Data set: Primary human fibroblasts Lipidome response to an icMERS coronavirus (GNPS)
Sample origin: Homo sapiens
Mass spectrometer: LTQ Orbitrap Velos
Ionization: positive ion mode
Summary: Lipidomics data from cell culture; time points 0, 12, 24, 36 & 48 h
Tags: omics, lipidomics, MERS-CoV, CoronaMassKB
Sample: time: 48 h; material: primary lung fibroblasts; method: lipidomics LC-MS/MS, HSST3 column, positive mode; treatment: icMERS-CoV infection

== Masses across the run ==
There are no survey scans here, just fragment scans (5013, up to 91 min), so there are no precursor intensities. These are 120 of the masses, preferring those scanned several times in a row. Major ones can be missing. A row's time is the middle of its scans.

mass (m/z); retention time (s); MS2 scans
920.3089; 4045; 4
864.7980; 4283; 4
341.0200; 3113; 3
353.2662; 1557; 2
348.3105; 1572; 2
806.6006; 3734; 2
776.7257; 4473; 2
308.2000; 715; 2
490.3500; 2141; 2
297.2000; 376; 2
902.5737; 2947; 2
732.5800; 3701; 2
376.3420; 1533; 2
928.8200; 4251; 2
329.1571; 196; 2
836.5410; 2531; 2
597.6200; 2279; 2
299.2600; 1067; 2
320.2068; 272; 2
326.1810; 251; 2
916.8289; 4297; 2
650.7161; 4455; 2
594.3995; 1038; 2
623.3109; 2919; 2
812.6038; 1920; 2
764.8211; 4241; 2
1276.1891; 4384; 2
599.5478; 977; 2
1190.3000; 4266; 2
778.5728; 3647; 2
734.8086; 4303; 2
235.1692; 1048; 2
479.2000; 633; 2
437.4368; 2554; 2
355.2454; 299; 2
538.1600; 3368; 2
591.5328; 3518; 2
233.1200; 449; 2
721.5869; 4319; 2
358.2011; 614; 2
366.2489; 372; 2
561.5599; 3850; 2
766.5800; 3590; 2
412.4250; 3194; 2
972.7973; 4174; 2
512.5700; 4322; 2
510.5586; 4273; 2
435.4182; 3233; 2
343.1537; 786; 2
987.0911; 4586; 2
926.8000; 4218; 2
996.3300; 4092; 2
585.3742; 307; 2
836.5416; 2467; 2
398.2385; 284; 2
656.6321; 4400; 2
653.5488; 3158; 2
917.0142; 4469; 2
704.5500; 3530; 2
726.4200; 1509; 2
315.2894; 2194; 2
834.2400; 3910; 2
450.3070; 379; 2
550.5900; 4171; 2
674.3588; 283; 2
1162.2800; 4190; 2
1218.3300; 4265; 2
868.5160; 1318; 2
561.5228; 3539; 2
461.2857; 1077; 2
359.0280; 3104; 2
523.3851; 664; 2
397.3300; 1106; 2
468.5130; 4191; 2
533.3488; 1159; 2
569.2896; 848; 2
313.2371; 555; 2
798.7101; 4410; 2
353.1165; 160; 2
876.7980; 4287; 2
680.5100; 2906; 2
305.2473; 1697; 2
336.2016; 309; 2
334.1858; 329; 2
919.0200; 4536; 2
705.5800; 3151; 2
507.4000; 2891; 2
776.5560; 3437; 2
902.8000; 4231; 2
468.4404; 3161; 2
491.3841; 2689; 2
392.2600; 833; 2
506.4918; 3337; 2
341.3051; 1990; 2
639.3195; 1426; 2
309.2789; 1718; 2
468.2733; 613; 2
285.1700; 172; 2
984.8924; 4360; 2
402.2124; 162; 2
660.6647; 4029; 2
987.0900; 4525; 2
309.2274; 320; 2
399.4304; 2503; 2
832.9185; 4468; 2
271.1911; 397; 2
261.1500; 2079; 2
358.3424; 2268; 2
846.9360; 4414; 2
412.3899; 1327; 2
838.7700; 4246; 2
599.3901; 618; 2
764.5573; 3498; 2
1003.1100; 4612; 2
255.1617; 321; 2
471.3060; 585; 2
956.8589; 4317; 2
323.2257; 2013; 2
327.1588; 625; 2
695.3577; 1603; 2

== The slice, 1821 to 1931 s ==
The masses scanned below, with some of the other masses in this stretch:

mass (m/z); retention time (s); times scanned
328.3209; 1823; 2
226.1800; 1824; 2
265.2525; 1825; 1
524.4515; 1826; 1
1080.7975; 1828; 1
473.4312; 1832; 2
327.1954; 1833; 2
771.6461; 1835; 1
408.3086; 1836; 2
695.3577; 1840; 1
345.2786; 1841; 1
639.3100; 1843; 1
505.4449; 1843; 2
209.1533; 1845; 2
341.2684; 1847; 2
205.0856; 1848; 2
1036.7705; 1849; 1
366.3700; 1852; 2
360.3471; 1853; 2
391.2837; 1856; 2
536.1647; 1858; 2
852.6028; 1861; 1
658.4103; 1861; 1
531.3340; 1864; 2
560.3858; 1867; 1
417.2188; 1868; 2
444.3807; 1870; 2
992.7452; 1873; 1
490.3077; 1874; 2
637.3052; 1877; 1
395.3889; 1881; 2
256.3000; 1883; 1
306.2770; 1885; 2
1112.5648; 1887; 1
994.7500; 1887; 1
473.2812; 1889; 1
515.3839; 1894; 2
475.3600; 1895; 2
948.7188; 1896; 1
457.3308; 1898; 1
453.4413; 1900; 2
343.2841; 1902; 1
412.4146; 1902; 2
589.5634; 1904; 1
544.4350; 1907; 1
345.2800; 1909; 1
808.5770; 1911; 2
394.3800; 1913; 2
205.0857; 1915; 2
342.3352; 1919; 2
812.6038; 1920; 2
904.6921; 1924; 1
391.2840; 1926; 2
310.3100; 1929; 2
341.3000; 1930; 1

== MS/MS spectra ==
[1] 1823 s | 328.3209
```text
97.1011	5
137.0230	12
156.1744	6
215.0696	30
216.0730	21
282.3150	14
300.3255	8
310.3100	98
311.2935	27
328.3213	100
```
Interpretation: [M+H]+ of C20H41NO2; probably NAE 18:0, CCCCCCCCCCCCCCCCCC(=O)NCCO or a near isomer. Confidence 0.86. Likely class: Organonitrogen compounds.
Possible structures for C20H41NO2 [M+H]+ (probability): 0.34 NAE 18:0, CCCCCCCCCCCCCCCCCC(=O)NCCO; 0.66 something else
Assigned peaks: 328.3213: C20H42NO2+ precursor; 311.2935: C20H39O2+ loss of NH3; 310.3100: C20H40NO+ loss of H2O; 300.3255: C19H42NO+ loss of CO; 282.3150: C19H40N+ loss of CH2O2; 156.1744: C10H22N+; 97.1011: C7H13+

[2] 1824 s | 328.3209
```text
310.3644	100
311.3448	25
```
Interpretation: The ion is C20H42NO2+. Much of the strong signal is not assigned to this ion.

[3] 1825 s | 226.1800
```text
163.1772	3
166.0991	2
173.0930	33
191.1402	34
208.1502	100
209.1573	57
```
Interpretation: Ion formula probably C13H24NO2+. Much of the strong signal is not assigned to this ion.

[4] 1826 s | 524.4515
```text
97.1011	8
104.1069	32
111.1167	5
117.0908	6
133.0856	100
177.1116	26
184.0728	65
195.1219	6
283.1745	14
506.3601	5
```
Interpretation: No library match. Formula: undetermined. Fragments with one fitting formula: 111.1167 C8H15+, 104.1069 C5H14NO+, 97.1011 C7H13+. Possible markers: 104.1069 (choline).

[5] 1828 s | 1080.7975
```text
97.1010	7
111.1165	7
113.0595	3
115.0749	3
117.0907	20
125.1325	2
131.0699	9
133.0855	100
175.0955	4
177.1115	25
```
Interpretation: [M+NH4]+ of C54H110O19; a weak lead is CCCCCCCCCCCCCCCCCCOCCOCCOCCOCCOCCOCCOCCOCCOCCOCCOCCOCCOCCOCCOCCOCCOCCOCCO or something close to it. Confidence 0.52. Likely class: Organooxygen compounds.
Possible structures for C54H110O19 [M+NH4]+ (probability): 0.31 CCCCCCCCCCCCCCCCCCOCCOCCOCCOCCOCCOCCOCCOCCOCCOCCOCCOCCOCCOCCOCCOCCOCCOCCO; 0.69 something else
Assigned peaks: 177.1115: C8H17O4+; 175.0955: C8H15O4+; 133.0855: C6H13O3+; 131.0699: C6H11O3+; 117.0907: C6H13O2+; 111.1165: C8H15+; 97.1010: C7H13+

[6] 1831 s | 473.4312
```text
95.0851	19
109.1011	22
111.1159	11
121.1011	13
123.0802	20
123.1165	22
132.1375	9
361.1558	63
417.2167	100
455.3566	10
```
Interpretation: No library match. Formula: undetermined. Fragments with one fitting formula: 132.1375 C7H18NO+, 123.1165 C9H15+, 121.1011 C9H13+, 111.1159 C8H15+, 109.1011 C8H13+, 95.0851 C7H11+.

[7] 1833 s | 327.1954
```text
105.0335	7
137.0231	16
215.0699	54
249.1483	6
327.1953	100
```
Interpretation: Octabenzone, CCCCCCCCOc1ccc(C(=O)c2ccccc2)c(O)c1 or a close isomer (C21H26O3, [M+H]+). Confidence 0.95.
Possible structures for C21H26O3 [M+H]+ (probability): 0.47 Octabenzone, CCCCCCCCOc1ccc(C(=O)c2ccccc2)c(O)c1; 0.53 something else
Assigned peaks: 327.1953: C21H27O3+ precursor; 249.1483: C15H21O3+ loss of C6H6; 215.0699: C13H11O3+; 137.0231: C7H5O3+; 105.0335: C7H5O+

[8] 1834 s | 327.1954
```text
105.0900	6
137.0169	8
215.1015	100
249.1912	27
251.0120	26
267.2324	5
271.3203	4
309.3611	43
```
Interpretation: The ion is C21H27O3+. A better scan would help confirm this.

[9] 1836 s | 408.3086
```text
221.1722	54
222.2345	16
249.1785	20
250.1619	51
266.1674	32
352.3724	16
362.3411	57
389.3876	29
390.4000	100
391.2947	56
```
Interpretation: Ion formula probably C24H42NO4+. A better scan would help confirm this. Much of the strong signal is not assigned to this ion.

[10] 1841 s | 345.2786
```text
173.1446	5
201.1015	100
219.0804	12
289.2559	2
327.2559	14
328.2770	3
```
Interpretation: Ion formula probably C23H37O2+. A better scan would help confirm this. Much of the strong signal is not assigned to this ion.

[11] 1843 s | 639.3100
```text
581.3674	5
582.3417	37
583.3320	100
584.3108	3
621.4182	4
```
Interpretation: Ion formula probably C44H39N4O+. A better scan would help confirm this. Much of the strong signal is not assigned to this ion.

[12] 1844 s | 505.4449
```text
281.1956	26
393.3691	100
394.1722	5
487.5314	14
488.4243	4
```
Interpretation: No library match. Tentative formulas, best first: C29H61O6+ 0.49.

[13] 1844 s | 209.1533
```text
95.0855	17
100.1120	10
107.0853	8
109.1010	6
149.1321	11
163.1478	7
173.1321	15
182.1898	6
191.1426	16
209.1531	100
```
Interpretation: Ion C13H21O2+, likely [M+H]+ of C13H20O2; structure open. Confidence 0.75.
Assigned peaks: 209.1531: C13H21O2+ precursor; 191.1426: C13H19O+ loss of H2O; 173.1321: C13H17+ loss of 2 H2O; 163.1478: C12H19+ loss of CH2O2; 149.1321: C11H17+ loss of C2H4O2; 109.1010: C8H13+; 107.0853: C8H11+; 95.0855: C7H11+

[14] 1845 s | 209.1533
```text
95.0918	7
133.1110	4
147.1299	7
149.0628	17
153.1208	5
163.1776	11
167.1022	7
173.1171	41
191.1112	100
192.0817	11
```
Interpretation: The ion is C13H21O2+. A better scan would help confirm this. Much of the strong signal is not assigned to this ion.

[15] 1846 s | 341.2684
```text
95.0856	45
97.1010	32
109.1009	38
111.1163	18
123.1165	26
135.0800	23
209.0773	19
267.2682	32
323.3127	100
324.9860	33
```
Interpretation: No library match. Formula: undetermined. Mass differences fit C2H2O3 to 267.2682. Fragments with one fitting formula: 123.1165 C9H15+, 111.1163 C8H15+, 109.1009 C8H13+, 97.1010 C7H13+, 95.0856 C7H11+.

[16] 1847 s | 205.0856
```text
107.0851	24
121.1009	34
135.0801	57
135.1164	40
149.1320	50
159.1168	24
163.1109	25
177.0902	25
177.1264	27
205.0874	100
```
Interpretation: The ion is C12H13O3+.

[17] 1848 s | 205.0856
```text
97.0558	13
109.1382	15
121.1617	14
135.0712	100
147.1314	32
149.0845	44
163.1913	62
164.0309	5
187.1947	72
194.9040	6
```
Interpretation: Ion formula probably C12H13O3+. A better scan would help confirm this. Much of the strong signal is not assigned to this ion.

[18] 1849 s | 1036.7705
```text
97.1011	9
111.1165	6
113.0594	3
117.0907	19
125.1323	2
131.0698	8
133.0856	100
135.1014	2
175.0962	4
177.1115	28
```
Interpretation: Ion C52H110NO18+, likely [M+NH4]+ of C52H106O18; structure open. Confidence 0.78.
Assigned peaks: 177.1115: C8H17O4+; 175.0962: C8H15O4+; 133.0856: C6H13O3+; 131.0698: C6H11O3+; 117.0907: C6H13O2+; 111.1165: C8H15+; 97.1011: C7H13+

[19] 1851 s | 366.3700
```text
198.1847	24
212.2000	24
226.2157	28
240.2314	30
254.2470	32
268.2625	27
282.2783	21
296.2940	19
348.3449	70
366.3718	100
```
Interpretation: The ion is C24H48NO+. Confidence 1.00.
Assigned peaks: 366.3718: C24H48NO+ precursor; 296.2940: C19H38NO+ loss of C5H10; 282.2783: C18H36NO+ loss of C6H12; 268.2625: C17H34NO+ loss of C7H14; 254.2470: C16H32NO+; 240.2314: C15H30NO+; 226.2157: C14H28NO+; 212.2000: C13H26NO+; 198.1847: C12H24NO+

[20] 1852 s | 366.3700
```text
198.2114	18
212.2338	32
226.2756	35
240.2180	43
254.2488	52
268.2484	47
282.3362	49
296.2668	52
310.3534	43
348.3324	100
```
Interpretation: The ion is C24H48NO+. A better scan would help confirm this. Much of the strong signal is not assigned to this ion.

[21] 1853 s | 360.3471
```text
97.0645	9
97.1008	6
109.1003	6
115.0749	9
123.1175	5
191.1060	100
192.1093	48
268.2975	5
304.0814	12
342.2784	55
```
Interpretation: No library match. Formula: undetermined. Fragments with one fitting formula: 123.1175 C9H15+, 97.1008 C7H13+.

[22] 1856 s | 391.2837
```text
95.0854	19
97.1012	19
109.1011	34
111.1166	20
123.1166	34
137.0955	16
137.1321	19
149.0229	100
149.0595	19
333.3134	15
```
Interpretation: Ion formula probably C24H39O4+. Confidence 0.86.
Assigned peaks: 149.0595: C9H9O2+; 149.0229: C8H5O3+; 137.1321: C10H17+; 137.0955: C9H13O+; 123.1166: C9H15+; 111.1166: C8H15+; 109.1011: C8H13+; 97.1012: C7H13+; 95.0854: C7H11+

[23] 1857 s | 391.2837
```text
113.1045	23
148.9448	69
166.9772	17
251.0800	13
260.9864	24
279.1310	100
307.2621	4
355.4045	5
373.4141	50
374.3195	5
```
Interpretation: Ion formula probably C24H39O4+. A better scan would help confirm this. Much of the strong signal is not assigned to this ion.

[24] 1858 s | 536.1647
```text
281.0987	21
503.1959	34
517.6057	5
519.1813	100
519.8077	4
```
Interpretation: Likely siloxane background ion. A better scan would help confirm this. Confidence 0.93.

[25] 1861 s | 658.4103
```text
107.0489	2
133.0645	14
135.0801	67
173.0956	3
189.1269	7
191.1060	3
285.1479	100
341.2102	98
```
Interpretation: Ion C41H56NO6+, likely [M+NH4]+ of C41H52O6; structure open. Confidence 0.87.
Possible structures for C41H52O6 [M+NH4]+ (probability): 0.22 CC(C)(C)c1ccc(OCC(O)COc2ccc(C(C)(C)c3ccc(OCC(O)COc4ccc(C(C)(C)C)cc4)cc3)cc2)cc1 (in silico); 0.78 something else
Assigned peaks: 341.2102: C22H29O3+; 285.1479: C18H21O3+; 189.1269: C13H17O+; 135.0801: C9H11O+; 133.0645: C9H9O+

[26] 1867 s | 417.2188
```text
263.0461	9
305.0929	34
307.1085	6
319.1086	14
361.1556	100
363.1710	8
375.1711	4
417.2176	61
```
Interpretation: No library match. Tentative formulas, best first: C24H34O4P+ 0.14. Mass differences fit C4H8 to 361.1556.

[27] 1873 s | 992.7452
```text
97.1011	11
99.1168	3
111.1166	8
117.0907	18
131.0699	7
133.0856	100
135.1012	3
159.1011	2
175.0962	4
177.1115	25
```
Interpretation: [M+NH4]+ of C50H102O17; a weak lead is CCCCCCCCCCCCCCCCCCOCCOCCOCCOCCOCCOCCOCCOCCOCCOCCOCCOCCOCCOCCOCCOCCO or something close to it. Confidence 0.52.
Possible structures for C50H102O17 [M+NH4]+ (probability): 0.31 CCCCCCCCCCCCCCCCCCOCCOCCOCCOCCOCCOCCOCCOCCOCCOCCOCCOCCOCCOCCOCCOCCO; 0.05 CC(C)CCCCCCCCCCCCCCCOCCOCCOCCOCCOCCOCCOCCOCCOCCOCCOCCOCCOCCOCCOCCOCCO; 0.64 something else
Assigned peaks: 177.1115: C8H17O4+; 133.0856: C6H13O3+; 131.0699: C6H11O3+; 117.0907: C6H13O2+; 111.1166: C8H15+; 97.1011: C7H13+

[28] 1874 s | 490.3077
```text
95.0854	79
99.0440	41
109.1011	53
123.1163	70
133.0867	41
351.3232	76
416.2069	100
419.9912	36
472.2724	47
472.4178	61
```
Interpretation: Ion formula probably C28H45NO4P+. Another ion of the same compound would help confirm this.

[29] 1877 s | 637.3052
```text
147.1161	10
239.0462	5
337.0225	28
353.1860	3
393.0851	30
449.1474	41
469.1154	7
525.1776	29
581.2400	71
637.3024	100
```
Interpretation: Ion formula probably C33H51O8P2+. Confidence 0.61.
Possible structures for C33H50O8P2 [M+H]+ (probability): 0.24 CC(C)(C)c1ccc(OP2(=O)OCC3(CO2)COP(=O)(Oc2ccc(C(C)(C)C)cc2C(C)(C)C)OC3)c(C(C)(C)C)c1; 0.76 something else
Assigned peaks: 637.3024: C33H51O8P2+ precursor; 581.2400: C29H43O8P2+ loss of C4H8; 525.1776: C25H35O8P2+; 469.1154: C21H27O8P2+; 449.1474: C19H31O8P2+; 393.0851: C15H23O8P2+; 353.1860: C19H30O4P+; 239.0462: C11H12O4P+; 147.1161: C11H15+

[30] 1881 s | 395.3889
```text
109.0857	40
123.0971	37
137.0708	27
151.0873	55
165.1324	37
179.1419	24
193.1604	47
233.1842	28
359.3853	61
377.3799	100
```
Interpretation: The ion is C26H51O2+. A better scan would help confirm this. Much of the strong signal is not assigned to this ion.

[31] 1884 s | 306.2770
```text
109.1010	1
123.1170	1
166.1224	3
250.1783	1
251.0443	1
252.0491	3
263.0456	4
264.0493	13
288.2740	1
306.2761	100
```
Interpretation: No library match. Formula: undetermined. Fragments with one fitting formula: 123.1170 C9H15+, 109.1010 C8H13+.

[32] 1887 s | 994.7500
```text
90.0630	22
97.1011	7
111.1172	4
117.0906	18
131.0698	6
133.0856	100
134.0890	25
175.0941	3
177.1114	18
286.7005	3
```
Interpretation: Ion formula probably C50H106NO17+. The selected precursor is its M+2 isotope peak. Confidence 0.52.

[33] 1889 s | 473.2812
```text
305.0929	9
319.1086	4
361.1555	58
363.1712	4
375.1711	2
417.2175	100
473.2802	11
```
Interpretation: Ion C28H42O4P+, likely [M+H]+ of C28H41O4P; structure open. Confidence 0.92.
Possible structures for C28H41O4P [M+H]+ (probability): 0.31 CC(C)(C)c1cc2c(c(C(C)(C)C)c1)OP(=O)(O)Oc1c-2cc(C(C)(C)C)cc1C(C)(C)C; 0.03 CCCc1cc2c(c(C(C)(C)C)c1)OP(=O)(O)Oc1c(cc(CCC)cc1C(C)(C)C)CC2; 0.66 something else
Assigned peaks: 473.2802: C28H42O4P+ precursor; 417.2175: C24H34O4P+ loss of C4H8; 361.1555: C20H26O4P+; 305.0929: C16H18O4P+

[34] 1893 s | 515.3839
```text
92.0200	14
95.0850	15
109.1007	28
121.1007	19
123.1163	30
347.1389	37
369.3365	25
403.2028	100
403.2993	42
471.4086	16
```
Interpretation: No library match. Formula: undetermined. Fragments with one fitting formula: 123.1163 C9H15+, 121.1007 C9H13+, 109.1007 C8H13+.

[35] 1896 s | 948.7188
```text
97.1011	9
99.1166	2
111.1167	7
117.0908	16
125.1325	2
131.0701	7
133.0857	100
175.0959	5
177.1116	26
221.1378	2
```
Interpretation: Ion C48H102NO16+, likely [M+NH4]+ of C48H98O16; structure open. Confidence 0.93. Likely class: Organooxygen compounds.
Assigned peaks: 177.1116: C8H17O4+; 175.0959: C8H15O4+; 133.0857: C6H13O3+; 131.0701: C6H11O3+; 117.0908: C6H13O2+; 111.1167: C8H15+; 97.1011: C7H13+

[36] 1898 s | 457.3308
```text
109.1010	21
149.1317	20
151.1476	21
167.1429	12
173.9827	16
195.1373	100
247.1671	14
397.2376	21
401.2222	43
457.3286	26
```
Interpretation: Ion formula probably C29H45O4+. The call may need more than this one scan. Confidence 0.57.
Assigned peaks: 457.3286: C29H45O4+ precursor; 247.1671: C16H23O2+; 195.1373: C12H19O2+; 167.1429: C11H19O+; 151.1476: C11H19+; 149.1317: C11H17+; 109.1010: C8H13+

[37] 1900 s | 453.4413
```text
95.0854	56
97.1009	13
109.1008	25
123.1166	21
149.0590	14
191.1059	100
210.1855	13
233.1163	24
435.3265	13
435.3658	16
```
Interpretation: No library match. Tentative formulas, best first: C28H57N2O2+ 0.54. If right, neutral C28H56N2O2, [M+H]+. If C28H57N2O2+: assigned ions: 210.1855 C13H24NO+, 123.1166 C9H15+, 109.1008 C8H13+, 97.1009 C7H13+, 95.0854 C7H11+.

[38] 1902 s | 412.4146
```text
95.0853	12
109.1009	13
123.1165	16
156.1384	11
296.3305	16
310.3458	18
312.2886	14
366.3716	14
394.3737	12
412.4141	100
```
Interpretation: Ion formula probably C26H54NO2+. A better scan would help confirm this. Confidence 0.77.
Assigned peaks: 412.4141: C26H54NO2+ precursor; 366.3716: C24H48NO+ loss of C2H6O; 312.2886: C19H38NO2+; 310.3458: C21H44N+; 296.3305: C20H42N+; 156.1384: C9H18NO+; 123.1165: C9H15+; 109.1009: C8H13+; 95.0853: C7H11+

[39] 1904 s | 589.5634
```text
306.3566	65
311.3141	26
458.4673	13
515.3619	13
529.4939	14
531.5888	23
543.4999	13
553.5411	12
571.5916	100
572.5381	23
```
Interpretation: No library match. Formula: undetermined. Mass differences fit NH3 to 572.5381, 2 H2O to 553.5411.

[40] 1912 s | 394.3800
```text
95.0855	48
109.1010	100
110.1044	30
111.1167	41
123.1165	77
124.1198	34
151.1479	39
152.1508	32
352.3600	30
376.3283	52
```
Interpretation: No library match. Formula: undetermined. Fragments with one fitting formula: 151.1479 C11H19+, 123.1165 C9H15+, 111.1167 C8H15+, 109.1010 C8H13+, 95.0855 C7H11+.

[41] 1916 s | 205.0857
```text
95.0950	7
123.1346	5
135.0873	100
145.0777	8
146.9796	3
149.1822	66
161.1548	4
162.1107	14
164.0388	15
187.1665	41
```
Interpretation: The ion is C12H13O3+. A better scan would help confirm this. Much of the strong signal is not assigned to this ion.

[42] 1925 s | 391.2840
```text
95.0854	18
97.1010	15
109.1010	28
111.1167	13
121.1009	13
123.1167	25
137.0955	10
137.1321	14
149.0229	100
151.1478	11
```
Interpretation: Ion formula probably C24H39O4+. Confidence 0.68.
Assigned peaks: 151.1478: C11H19+; 149.0229: C8H5O3+; 137.1321: C10H17+; 137.0955: C9H13O+; 123.1167: C9H15+; 121.1009: C9H13+; 111.1167: C8H15+; 109.1010: C8H13+; 97.1010: C7H13+; 95.0854: C7H11+

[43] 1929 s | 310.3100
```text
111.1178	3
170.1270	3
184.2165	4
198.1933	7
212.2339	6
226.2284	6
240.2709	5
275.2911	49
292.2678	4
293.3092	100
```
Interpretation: Ion formula probably C20H40NO+. Confidence 0.60.

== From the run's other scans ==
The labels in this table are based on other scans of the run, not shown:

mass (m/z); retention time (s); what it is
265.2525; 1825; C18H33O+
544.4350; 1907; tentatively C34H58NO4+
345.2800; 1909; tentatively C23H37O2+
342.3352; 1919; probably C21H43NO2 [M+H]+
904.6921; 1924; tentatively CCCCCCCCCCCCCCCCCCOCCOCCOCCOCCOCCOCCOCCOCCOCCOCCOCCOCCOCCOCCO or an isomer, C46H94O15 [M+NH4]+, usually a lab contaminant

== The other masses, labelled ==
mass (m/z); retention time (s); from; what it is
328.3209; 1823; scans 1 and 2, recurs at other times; likely NAE 18:0 or an isomer, C20H41NO2 [M+H]+ (perhaps background, or a peak's tail)
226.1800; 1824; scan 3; tentatively C13H24NO2+ (the spectrum may be mixed)
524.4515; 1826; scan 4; unknown
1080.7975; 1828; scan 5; tentatively CCCCCCCCCCCCCCCCCCOCCOCCOCCOCCOCCOCCOCCOCCOCCOCCOCCOCCOCCOCCOCCOCCOCCOCCO or an isomer, C54H110O19 [M+NH4]+, usually a lab contaminant
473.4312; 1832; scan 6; unknown
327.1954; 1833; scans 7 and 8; Octabenzone or an isomer, C21H26O3 [M+H]+, usually a lab contaminant
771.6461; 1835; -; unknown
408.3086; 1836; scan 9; tentatively C24H42NO4+ (the spectrum may be mixed)
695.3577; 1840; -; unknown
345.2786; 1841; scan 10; tentatively C23H37O2+ (the spectrum may be mixed)
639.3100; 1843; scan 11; tentatively C44H39N4O+ (the spectrum may be mixed)
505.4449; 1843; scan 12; unknown
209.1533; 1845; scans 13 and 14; probably C13H20O2 [M+H]+
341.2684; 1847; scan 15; unknown
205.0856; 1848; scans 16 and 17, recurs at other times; probably C12H13O3+ (perhaps background, or a peak's tail)
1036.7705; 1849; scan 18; probably C52H106O18 [M+NH4]+
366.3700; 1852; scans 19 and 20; C24H48NO+
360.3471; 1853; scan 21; unknown
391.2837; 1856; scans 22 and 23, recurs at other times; tentatively C24H39O4+ (perhaps background, or a peak's tail)
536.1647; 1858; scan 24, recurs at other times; probably a siloxane background ion (perhaps background, or a peak's tail)
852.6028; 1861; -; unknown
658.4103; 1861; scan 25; probably C41H52O6 [M+NH4]+
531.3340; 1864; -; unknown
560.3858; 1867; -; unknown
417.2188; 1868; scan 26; unknown
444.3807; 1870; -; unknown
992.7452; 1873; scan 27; tentatively CCCCCCCCCCCCCCCCCCOCCOCCOCCOCCOCCOCCOCCOCCOCCOCCOCCOCCOCCOCCOCCOCCO or an isomer, C50H102O17 [M+NH4]+, usually a lab contaminant
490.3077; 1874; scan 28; tentatively C28H45NO4P+
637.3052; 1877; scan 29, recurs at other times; tentatively C33H51O8P2+ (perhaps background, or a peak's tail)
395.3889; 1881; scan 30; probably C26H51O2+ (the spectrum may be mixed)
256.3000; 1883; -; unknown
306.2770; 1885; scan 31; unknown
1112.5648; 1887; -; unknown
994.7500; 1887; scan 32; perhaps an isotope peak of C50H106NO17+
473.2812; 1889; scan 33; probably C28H41O4P [M+H]+
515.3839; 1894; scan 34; unknown
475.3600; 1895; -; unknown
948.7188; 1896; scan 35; probably C48H98O16 [M+NH4]+
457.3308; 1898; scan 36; tentatively C29H45O4+
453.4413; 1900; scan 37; unknown
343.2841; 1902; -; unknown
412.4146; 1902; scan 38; tentatively C26H54NO2+
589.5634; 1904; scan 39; unknown
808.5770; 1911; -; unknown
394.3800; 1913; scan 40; unknown
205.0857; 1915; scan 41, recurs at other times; probably C12H13O3+ (the spectrum may be mixed) (perhaps background, or a peak's tail)
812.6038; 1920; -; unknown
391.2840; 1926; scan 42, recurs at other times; tentatively C24H39O4+ (perhaps background, or a peak's tail)
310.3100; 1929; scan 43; tentatively C20H40NO+
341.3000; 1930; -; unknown